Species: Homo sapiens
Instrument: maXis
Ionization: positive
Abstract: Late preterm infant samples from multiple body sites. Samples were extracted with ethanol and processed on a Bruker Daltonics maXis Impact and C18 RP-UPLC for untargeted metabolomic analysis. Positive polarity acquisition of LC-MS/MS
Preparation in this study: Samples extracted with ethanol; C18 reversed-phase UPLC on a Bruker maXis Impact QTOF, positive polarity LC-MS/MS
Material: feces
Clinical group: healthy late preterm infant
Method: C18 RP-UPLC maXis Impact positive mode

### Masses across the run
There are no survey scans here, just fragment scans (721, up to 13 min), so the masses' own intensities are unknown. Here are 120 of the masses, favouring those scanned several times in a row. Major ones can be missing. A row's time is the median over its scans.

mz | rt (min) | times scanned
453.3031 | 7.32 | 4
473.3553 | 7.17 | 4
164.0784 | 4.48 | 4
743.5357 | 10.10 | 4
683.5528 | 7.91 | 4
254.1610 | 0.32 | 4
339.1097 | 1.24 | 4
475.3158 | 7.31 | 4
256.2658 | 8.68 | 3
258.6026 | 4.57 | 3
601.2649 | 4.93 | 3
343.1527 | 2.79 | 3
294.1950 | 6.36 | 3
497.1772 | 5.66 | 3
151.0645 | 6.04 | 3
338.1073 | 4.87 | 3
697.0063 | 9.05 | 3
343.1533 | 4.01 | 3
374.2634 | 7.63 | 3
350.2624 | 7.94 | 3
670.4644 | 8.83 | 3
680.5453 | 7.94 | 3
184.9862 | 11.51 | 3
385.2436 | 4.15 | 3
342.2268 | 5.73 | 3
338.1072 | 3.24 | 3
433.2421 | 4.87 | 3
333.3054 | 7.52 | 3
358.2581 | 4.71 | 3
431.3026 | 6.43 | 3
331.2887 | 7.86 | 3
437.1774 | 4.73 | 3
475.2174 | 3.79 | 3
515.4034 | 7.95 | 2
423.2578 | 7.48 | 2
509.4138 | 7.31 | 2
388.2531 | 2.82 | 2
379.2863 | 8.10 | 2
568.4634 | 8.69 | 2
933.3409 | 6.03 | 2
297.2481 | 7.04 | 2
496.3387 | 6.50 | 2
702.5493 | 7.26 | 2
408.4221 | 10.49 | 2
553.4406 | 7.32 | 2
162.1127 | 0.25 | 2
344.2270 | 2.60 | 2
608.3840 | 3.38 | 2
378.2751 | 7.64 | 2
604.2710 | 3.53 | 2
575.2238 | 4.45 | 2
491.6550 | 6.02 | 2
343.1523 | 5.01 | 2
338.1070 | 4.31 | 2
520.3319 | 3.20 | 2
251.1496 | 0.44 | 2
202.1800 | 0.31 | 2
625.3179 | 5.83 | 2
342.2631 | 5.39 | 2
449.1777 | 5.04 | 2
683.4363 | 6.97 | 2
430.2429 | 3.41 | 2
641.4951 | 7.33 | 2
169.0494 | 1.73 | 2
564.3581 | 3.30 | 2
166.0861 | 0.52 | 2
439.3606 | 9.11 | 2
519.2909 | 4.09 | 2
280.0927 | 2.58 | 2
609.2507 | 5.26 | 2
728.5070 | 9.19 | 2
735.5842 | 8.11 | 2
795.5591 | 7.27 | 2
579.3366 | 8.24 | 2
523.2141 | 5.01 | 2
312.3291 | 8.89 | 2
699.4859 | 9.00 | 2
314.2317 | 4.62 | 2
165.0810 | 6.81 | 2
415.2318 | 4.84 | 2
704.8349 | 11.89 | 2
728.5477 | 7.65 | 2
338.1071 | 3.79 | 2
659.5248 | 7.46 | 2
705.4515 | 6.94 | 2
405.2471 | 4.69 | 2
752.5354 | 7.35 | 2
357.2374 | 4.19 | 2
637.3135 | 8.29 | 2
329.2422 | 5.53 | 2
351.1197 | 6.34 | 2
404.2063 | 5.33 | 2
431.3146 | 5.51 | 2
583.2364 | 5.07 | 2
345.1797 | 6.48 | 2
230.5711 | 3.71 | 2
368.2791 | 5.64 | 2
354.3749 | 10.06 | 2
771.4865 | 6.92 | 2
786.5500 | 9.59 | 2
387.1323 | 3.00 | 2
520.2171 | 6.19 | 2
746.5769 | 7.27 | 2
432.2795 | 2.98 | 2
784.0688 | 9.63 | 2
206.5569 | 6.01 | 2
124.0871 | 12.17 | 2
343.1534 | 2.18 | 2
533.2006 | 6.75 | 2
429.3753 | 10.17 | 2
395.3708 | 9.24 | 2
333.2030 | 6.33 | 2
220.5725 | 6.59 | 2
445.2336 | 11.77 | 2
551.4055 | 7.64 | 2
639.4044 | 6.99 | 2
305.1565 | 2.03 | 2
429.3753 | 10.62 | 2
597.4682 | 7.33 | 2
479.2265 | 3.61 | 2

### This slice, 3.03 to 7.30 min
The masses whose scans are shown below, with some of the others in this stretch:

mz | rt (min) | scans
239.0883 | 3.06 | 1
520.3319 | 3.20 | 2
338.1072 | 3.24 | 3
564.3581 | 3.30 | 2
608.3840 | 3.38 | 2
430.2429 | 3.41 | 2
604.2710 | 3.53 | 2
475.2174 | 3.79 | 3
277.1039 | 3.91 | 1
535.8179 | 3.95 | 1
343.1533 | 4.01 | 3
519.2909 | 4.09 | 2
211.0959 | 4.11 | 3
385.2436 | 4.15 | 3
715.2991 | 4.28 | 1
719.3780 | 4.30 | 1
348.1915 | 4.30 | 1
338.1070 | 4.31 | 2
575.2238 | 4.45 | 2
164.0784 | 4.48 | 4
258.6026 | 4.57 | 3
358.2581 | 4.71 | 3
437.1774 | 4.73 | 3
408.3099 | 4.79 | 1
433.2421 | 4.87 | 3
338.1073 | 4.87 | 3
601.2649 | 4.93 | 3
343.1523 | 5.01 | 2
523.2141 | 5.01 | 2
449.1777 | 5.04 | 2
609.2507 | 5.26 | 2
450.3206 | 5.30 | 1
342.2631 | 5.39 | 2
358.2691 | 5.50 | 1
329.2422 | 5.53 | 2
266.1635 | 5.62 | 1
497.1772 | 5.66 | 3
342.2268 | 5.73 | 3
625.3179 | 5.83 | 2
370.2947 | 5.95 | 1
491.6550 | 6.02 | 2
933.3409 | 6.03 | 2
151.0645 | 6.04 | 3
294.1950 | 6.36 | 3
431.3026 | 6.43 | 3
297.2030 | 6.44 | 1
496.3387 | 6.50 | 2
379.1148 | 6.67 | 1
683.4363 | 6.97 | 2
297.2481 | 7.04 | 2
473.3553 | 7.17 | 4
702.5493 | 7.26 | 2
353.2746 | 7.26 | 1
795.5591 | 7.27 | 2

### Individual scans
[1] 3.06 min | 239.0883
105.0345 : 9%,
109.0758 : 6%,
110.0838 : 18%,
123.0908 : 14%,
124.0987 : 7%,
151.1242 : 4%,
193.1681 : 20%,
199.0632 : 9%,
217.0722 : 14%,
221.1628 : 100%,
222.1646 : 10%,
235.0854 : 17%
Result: Ion formula C10H16NaO5+; adduct and structure open. Another ion of the same compound would help confirm this. Much of the strong signal is not assigned to this ion.

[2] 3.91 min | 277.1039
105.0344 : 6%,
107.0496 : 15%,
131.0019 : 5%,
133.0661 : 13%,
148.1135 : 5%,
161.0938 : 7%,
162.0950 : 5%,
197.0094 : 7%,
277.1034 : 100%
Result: Best ion formula, uncertain: C13H18NaO5+. This scan alone may not settle the call.

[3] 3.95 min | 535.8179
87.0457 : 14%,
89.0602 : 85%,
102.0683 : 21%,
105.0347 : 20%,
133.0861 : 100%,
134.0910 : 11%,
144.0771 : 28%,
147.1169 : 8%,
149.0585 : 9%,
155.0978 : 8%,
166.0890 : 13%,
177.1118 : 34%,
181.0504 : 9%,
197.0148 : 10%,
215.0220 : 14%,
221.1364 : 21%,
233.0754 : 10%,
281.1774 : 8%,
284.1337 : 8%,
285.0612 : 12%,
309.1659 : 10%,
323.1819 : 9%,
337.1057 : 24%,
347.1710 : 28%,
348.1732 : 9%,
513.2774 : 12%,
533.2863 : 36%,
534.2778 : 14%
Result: Low-mass fragments fit 147.1169 C11H15+, 144.0771 C5H10N3O2+, 133.0861 C6H13O3+, 89.0602 C4H9O2+. Possible markers: 133.0861 (polyethylene glycol unit), 89.0602 (polyethylene glycol unit). No confident formula. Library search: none.

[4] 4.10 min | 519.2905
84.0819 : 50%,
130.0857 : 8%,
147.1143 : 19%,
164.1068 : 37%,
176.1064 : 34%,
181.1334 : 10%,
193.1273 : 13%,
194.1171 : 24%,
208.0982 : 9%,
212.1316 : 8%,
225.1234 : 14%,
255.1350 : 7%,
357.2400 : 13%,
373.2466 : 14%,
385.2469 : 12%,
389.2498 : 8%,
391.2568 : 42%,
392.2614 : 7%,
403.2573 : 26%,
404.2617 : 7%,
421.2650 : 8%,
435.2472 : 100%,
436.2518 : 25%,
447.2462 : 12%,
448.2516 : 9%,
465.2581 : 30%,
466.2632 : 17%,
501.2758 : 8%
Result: Best ion formula, uncertain: C24H43N2O10+.
Annotated peaks: 466.2632 C21H40NO10+ (C3H3N lost) | 465.2581 C24H37N2O7+ (3 H2O lost) | 447.2462 C21H37NO9+• | 435.2472 C23H35N2O6+ | 385.2469 C20H35NO6+• | 225.1234 C11H17N2O3+ | 194.1171 C11H16NO2+ | 181.1334 C10H17N2O+ | 176.1064 C11H14NO+ | 164.1068 C10H14NO+ | 130.0857 C6H12NO2+

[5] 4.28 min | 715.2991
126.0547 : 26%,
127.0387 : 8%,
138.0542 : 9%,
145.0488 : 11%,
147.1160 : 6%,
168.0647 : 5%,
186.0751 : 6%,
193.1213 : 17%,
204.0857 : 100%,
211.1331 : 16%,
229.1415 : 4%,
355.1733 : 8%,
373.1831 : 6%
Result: Low-mass fragments fit 127.0387 C6H7O3+, 126.0547 C6H8NO2+. No confident formula. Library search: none.

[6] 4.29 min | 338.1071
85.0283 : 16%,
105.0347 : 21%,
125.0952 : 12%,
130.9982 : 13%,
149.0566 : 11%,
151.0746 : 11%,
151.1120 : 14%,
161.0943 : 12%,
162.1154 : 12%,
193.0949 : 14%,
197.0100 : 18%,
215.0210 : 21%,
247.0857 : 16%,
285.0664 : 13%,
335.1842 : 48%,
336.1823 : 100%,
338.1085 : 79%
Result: Best ion formula, uncertain: C18H18NaO5+. What was isolated is the M+1 isotope of that ion.

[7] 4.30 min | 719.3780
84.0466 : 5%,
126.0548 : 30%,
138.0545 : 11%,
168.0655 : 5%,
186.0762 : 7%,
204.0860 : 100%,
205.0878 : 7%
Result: Best ion formula, uncertain: C34H59N2O12S+.
Annotated peaks: 204.0860 C8H14NO5+ | 186.0762 C8H12NO4+ | 168.0655 C8H10NO3+ | 138.0545 C7H8NO2+ | 126.0548 C6H8NO2+

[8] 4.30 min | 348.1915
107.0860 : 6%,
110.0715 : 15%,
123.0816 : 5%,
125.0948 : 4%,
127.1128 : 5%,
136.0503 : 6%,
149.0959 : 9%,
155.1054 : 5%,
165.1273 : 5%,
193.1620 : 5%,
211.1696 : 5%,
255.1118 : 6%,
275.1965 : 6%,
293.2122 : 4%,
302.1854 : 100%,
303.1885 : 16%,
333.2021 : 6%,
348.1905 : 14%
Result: C18H26N3O4+; most likely C18H25N3O4 as [M+H]+. No structure assigned. Class: Carboxylic acids and derivatives.
Annotated peaks: 348.1905 C18H26N3O4+ precursor | 302.1854 C17H24N3O2+ (CH2O2 lost) | 255.1118 C15H15N2O2+ | 211.1696 C13H23O2+ (C5H3N3O2 lost) | 165.1273 C11H17O+ (C7H9N3O3 lost) | 149.0959 C10H13O+ (C8H13N3O3 lost) | 136.0503 C6H6N3O+ | 110.0715 C5H8N3+ | 107.0860 C8H11+

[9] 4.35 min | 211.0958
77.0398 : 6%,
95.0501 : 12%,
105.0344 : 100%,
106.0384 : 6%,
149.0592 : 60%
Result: [M+H]+ of C11H14O4; best candidate, uncertain: 2-(2-Hydroxyethoxy)ethyl benzoate, O=C(OCCOCCO)c1ccccc1. This scan alone may not settle the call.
Annotated peaks: 149.0592 C9H9O2+ (C2H6O2 lost) | 105.0344 C7H5O+ (C4H10O3 lost)
Candidates for C11H14O4 [M+H]+, with the chance of each: 2-(2-Hydroxyethoxy)ethyl benzoate, O=C(OCCOCCO)c1ccccc1: 0.68 | none of these: 0.32

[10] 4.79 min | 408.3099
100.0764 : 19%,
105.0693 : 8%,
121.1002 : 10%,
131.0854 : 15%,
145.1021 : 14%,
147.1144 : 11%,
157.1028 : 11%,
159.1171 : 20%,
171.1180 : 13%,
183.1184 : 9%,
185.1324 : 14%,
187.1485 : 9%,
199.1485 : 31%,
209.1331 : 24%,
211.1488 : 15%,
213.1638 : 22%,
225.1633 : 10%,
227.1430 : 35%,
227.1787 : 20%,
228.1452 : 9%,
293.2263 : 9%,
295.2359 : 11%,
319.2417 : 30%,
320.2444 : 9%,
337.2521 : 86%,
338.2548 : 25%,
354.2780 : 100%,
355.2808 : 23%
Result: C24H42NO4+; most likely C24H41NO4 as [M+H]+. No structure assigned. Class: Steroids and steroid derivatives.
Annotated peaks: 354.2780 C24H36NO+ (3 H2O lost) | 337.2521 C24H33O+ | 319.2417 C24H31+ | 293.2263 C22H29+ | 213.1638 C16H21+ | 211.1488 C16H19+ | 209.1331 C16H17+ | 199.1485 C15H19+ | 187.1485 C14H19+ | 185.1324 C14H17+ | 159.1171 C12H15+ | 131.0854 C10H11+ | 121.1002 C9H13+ | 105.0693 C8H9+ | 100.0764 C5H10NO+
Candidates for C24H41NO4 [M+H]+, with the chance of each: CC(CCC(N)=O)C1CCC2C3C(O)CC4CC(O)CCC4(C)C3CC(O)C12C: 0.45 | CC(CCC(=O)O)C1CCC2C3C(O)CC4CC(N)CCC4(C)C3CC(O)C12C: 0.05 | none of these: 0.50

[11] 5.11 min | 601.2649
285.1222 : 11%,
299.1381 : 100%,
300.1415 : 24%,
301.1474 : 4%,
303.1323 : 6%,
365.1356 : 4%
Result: C33H37N4O7+; most likely C33H36N4O7 as [M+H]+. No structure assigned. Class: Tetrapyrroles and derivatives.
Annotated peaks: 299.1381 C17H19N2O3+ | 285.1222 C16H17N2O3+

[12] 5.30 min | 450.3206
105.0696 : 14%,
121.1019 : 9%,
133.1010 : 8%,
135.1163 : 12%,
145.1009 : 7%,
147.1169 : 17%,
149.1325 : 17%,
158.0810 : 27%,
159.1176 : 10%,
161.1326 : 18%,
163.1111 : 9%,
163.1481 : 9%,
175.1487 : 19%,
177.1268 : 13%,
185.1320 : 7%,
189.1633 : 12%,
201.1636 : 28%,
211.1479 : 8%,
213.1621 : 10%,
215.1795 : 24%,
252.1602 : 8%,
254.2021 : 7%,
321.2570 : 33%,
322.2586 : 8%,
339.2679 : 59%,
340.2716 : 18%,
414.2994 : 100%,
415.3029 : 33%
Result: [M+H]+ of C26H43NO5: glycodeoxycholic acid, CC(CCC(=O)NCC(=O)O)C1CCC2C3CCC4CC(O)CCC4(C)C3CC(O)C12C, or an isomer much like it.
Annotated peaks: 414.2994 C26H40NO3+ (2 H2O lost) | 339.2679 C24H35O+ | 321.2570 C24H33+ | 252.1602 C14H22NO3+ (C12H22O2 lost) | 215.1795 C16H23+ | 211.1479 C16H19+ | 201.1636 C15H21+ | 189.1633 C14H21+ | 185.1320 C14H17+ | 177.1268 C12H17O+ | 175.1487 C13H19+ | 163.1481 C12H19+ | 163.1111 C11H15O+ | 161.1326 C12H17+ | 159.1176 C12H15+ | 158.0810 C7H12NO3+ | 149.1325 C11H17+ | 147.1169 C11H15+ | 145.1009 C11H13+ | 135.1163 C10H15+ | 133.1010 C10H13+ | 121.1019 C9H13+ | 105.0696 C8H9+
Candidates for C26H43NO5 [M+H]+, with the chance of each: glycodeoxycholic acid, CC(CCC(=O)NCC(=O)O)C1CCC2C3CCC4CC(O)CCC4(C)C3CC(O)C12C: 0.48 | Glycoursodeoxycholic acid, CC(CCC(=O)NCC(=O)O)C1CCC2C3C(O)CC4CC(O)CCC4(C)C3CCC12C: 0.11 | Glycohyodeoxycholic acid, CC(CCC(=O)NCC(=O)O)C1CCC2C3CC(O)C4CC(O)CCC4(C)C3CCC12C: 0.05 | none of these: 0.36

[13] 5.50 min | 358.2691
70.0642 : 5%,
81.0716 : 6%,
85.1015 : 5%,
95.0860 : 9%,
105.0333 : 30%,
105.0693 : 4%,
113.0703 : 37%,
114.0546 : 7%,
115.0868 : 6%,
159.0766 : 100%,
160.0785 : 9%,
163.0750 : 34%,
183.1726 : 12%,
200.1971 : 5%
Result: Formula C18H35N3O4, ion [M+H]+. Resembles Citrulline-C12:0 (CCCCCCCCCCCC(=O)NC(CCCNC(N)=O)C(=O)O) but not peak for peak; possibly an isomer. Branching and double-bond position are not determined by this spectrum.
Annotated peaks: 159.0766 C6H11N2O3+ (C12H25NO lost) | 115.0868 C5H11N2O+ | 114.0546 C5H8NO2+ | 113.0703 C5H9N2O+ | 95.0860 C7H11+ | 85.1015 C6H13+

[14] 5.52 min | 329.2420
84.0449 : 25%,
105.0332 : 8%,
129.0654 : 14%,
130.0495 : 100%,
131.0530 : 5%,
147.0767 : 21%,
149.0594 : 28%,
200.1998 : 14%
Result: [M+H]+ of C17H32N2O4; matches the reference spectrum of C(CCCCCCC)CCCC(=O)NC(CCC(N)=O)C(=O)O. Chain, branch and double-bond positions are not determined.
Annotated peaks: 147.0767 C5H11N2O3+ (C12H22O lost) | 130.0495 C5H8NO3+ (C12H25NO lost) | 129.0654 C5H9N2O2+ | 84.0449 C4H6NO+

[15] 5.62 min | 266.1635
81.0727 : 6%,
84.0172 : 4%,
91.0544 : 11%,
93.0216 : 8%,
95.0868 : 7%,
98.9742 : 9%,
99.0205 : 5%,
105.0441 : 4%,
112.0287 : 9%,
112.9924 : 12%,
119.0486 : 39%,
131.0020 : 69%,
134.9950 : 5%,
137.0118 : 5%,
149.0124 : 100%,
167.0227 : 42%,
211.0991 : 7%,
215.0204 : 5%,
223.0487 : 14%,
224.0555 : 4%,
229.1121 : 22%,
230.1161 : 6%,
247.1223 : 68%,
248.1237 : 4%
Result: Probably not a sample metabolite as such: calcium adduct ion, CaC10H28NO4+.

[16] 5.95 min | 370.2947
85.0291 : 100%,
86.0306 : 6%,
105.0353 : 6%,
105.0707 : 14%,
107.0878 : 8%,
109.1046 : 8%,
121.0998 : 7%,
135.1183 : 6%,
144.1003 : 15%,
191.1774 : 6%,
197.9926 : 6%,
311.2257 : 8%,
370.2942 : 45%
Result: A weak lead: CAR 14:1, C21H40NO4, [M]+. This scan alone may not settle the call.
Annotated peaks: 370.2942 C21H40NO4+ precursor | 105.0707 C8H9+ | 85.0291 C4H5O2+

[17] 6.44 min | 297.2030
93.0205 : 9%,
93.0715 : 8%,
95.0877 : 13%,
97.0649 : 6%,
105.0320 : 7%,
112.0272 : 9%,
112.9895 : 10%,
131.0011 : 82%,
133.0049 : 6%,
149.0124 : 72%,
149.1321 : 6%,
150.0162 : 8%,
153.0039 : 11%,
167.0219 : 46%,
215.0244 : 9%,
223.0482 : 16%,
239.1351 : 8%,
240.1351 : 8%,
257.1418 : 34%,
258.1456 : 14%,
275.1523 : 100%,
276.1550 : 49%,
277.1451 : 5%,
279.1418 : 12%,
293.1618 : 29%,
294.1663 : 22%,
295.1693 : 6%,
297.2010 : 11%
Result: Low-mass fragments fit 97.0649 C6H9O+. No confident formula. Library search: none.

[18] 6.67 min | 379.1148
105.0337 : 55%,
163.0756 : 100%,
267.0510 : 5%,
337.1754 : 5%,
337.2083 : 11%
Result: Ion formula C20H20NaO6+; adduct and structure open.
Annotated peaks: 163.0756 C10H11O2+ | 105.0337 C7H5O+

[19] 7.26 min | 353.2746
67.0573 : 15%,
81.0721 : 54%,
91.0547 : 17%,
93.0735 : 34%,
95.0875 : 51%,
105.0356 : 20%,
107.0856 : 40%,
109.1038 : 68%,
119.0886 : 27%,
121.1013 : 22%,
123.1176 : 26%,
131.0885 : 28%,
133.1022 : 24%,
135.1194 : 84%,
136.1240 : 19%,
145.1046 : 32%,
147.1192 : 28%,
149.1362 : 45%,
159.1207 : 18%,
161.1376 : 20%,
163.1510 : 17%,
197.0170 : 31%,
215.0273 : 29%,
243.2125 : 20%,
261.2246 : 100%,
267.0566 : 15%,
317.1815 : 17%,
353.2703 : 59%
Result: Low-mass fragments fit 121.1013 C9H13+, 107.0856 C8H11+, 91.0547 C7H7+. Possible markers: 91.0547 (benzyl or tropylium). No confident formula. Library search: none.

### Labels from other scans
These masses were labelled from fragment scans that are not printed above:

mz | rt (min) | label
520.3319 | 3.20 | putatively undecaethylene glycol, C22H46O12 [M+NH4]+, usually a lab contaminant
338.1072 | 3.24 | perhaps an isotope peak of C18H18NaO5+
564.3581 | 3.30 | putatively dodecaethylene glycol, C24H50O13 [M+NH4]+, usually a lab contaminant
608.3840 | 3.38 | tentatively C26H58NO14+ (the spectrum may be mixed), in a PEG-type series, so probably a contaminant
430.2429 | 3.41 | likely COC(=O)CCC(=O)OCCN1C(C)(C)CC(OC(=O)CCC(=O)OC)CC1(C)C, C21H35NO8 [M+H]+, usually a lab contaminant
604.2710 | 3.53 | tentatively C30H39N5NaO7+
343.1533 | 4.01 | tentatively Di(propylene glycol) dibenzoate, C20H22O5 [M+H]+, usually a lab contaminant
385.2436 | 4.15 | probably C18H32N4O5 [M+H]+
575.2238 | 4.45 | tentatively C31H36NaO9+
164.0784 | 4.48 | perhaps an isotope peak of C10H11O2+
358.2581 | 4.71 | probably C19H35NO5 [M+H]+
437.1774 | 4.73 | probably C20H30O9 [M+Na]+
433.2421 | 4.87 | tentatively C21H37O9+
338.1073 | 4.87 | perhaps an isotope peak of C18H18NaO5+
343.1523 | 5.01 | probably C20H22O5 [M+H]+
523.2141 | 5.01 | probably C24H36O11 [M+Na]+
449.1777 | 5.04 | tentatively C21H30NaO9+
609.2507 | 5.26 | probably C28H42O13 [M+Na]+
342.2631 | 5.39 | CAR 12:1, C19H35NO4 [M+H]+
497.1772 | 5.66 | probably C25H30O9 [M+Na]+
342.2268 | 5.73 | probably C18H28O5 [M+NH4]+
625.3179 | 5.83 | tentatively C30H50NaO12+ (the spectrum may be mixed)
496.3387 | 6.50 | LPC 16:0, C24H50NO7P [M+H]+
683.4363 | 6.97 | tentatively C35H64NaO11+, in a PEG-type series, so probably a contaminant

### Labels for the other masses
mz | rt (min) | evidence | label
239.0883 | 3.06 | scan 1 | probably C10H16NaO5+ (the spectrum may be mixed)
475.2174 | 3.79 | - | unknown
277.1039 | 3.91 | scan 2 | tentatively C13H18NaO5+
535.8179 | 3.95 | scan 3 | unknown
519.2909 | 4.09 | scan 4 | tentatively C24H43N2O10+
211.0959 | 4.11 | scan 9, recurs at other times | tentatively 2-(2-Hydroxyethoxy)ethyl benzoate, C11H14O4 [M+H]+, usually a lab contaminant (perhaps background, or a peak's tail)
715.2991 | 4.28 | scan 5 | unknown
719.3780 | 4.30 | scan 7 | tentatively C34H59N2O12S+
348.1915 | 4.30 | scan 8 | probably C18H25N3O4 [M+H]+
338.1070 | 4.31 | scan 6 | perhaps an isotope peak of C18H18NaO5+
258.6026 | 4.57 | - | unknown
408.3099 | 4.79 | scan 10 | probably C24H41NO4 [M+H]+
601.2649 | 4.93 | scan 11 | probably C33H36N4O7 [M+H]+
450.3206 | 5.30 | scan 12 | glycodeoxycholic acid or an isomer, C26H43NO5 [M+H]+
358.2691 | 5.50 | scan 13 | tentatively Citrulline-C12:0 or an isomer, C18H35N3O4 [M+H]+
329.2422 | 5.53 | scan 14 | putatively CCCCCCCCCCCC(=O)NC(CCC(N)=O)C(=O)O or an isomer, C17H32N2O4 [M+H]+
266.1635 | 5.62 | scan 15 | probably a calcium adduct ion
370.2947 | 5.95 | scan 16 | tentatively CAR 14:1, C21H40NO4 [M]+
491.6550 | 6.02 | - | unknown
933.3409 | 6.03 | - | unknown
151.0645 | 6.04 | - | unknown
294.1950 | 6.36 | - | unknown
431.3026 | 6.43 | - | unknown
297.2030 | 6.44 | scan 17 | unknown
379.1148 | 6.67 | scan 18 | C20H20NaO6+
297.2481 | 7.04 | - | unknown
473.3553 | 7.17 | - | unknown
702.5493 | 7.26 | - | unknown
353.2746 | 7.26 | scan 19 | unknown
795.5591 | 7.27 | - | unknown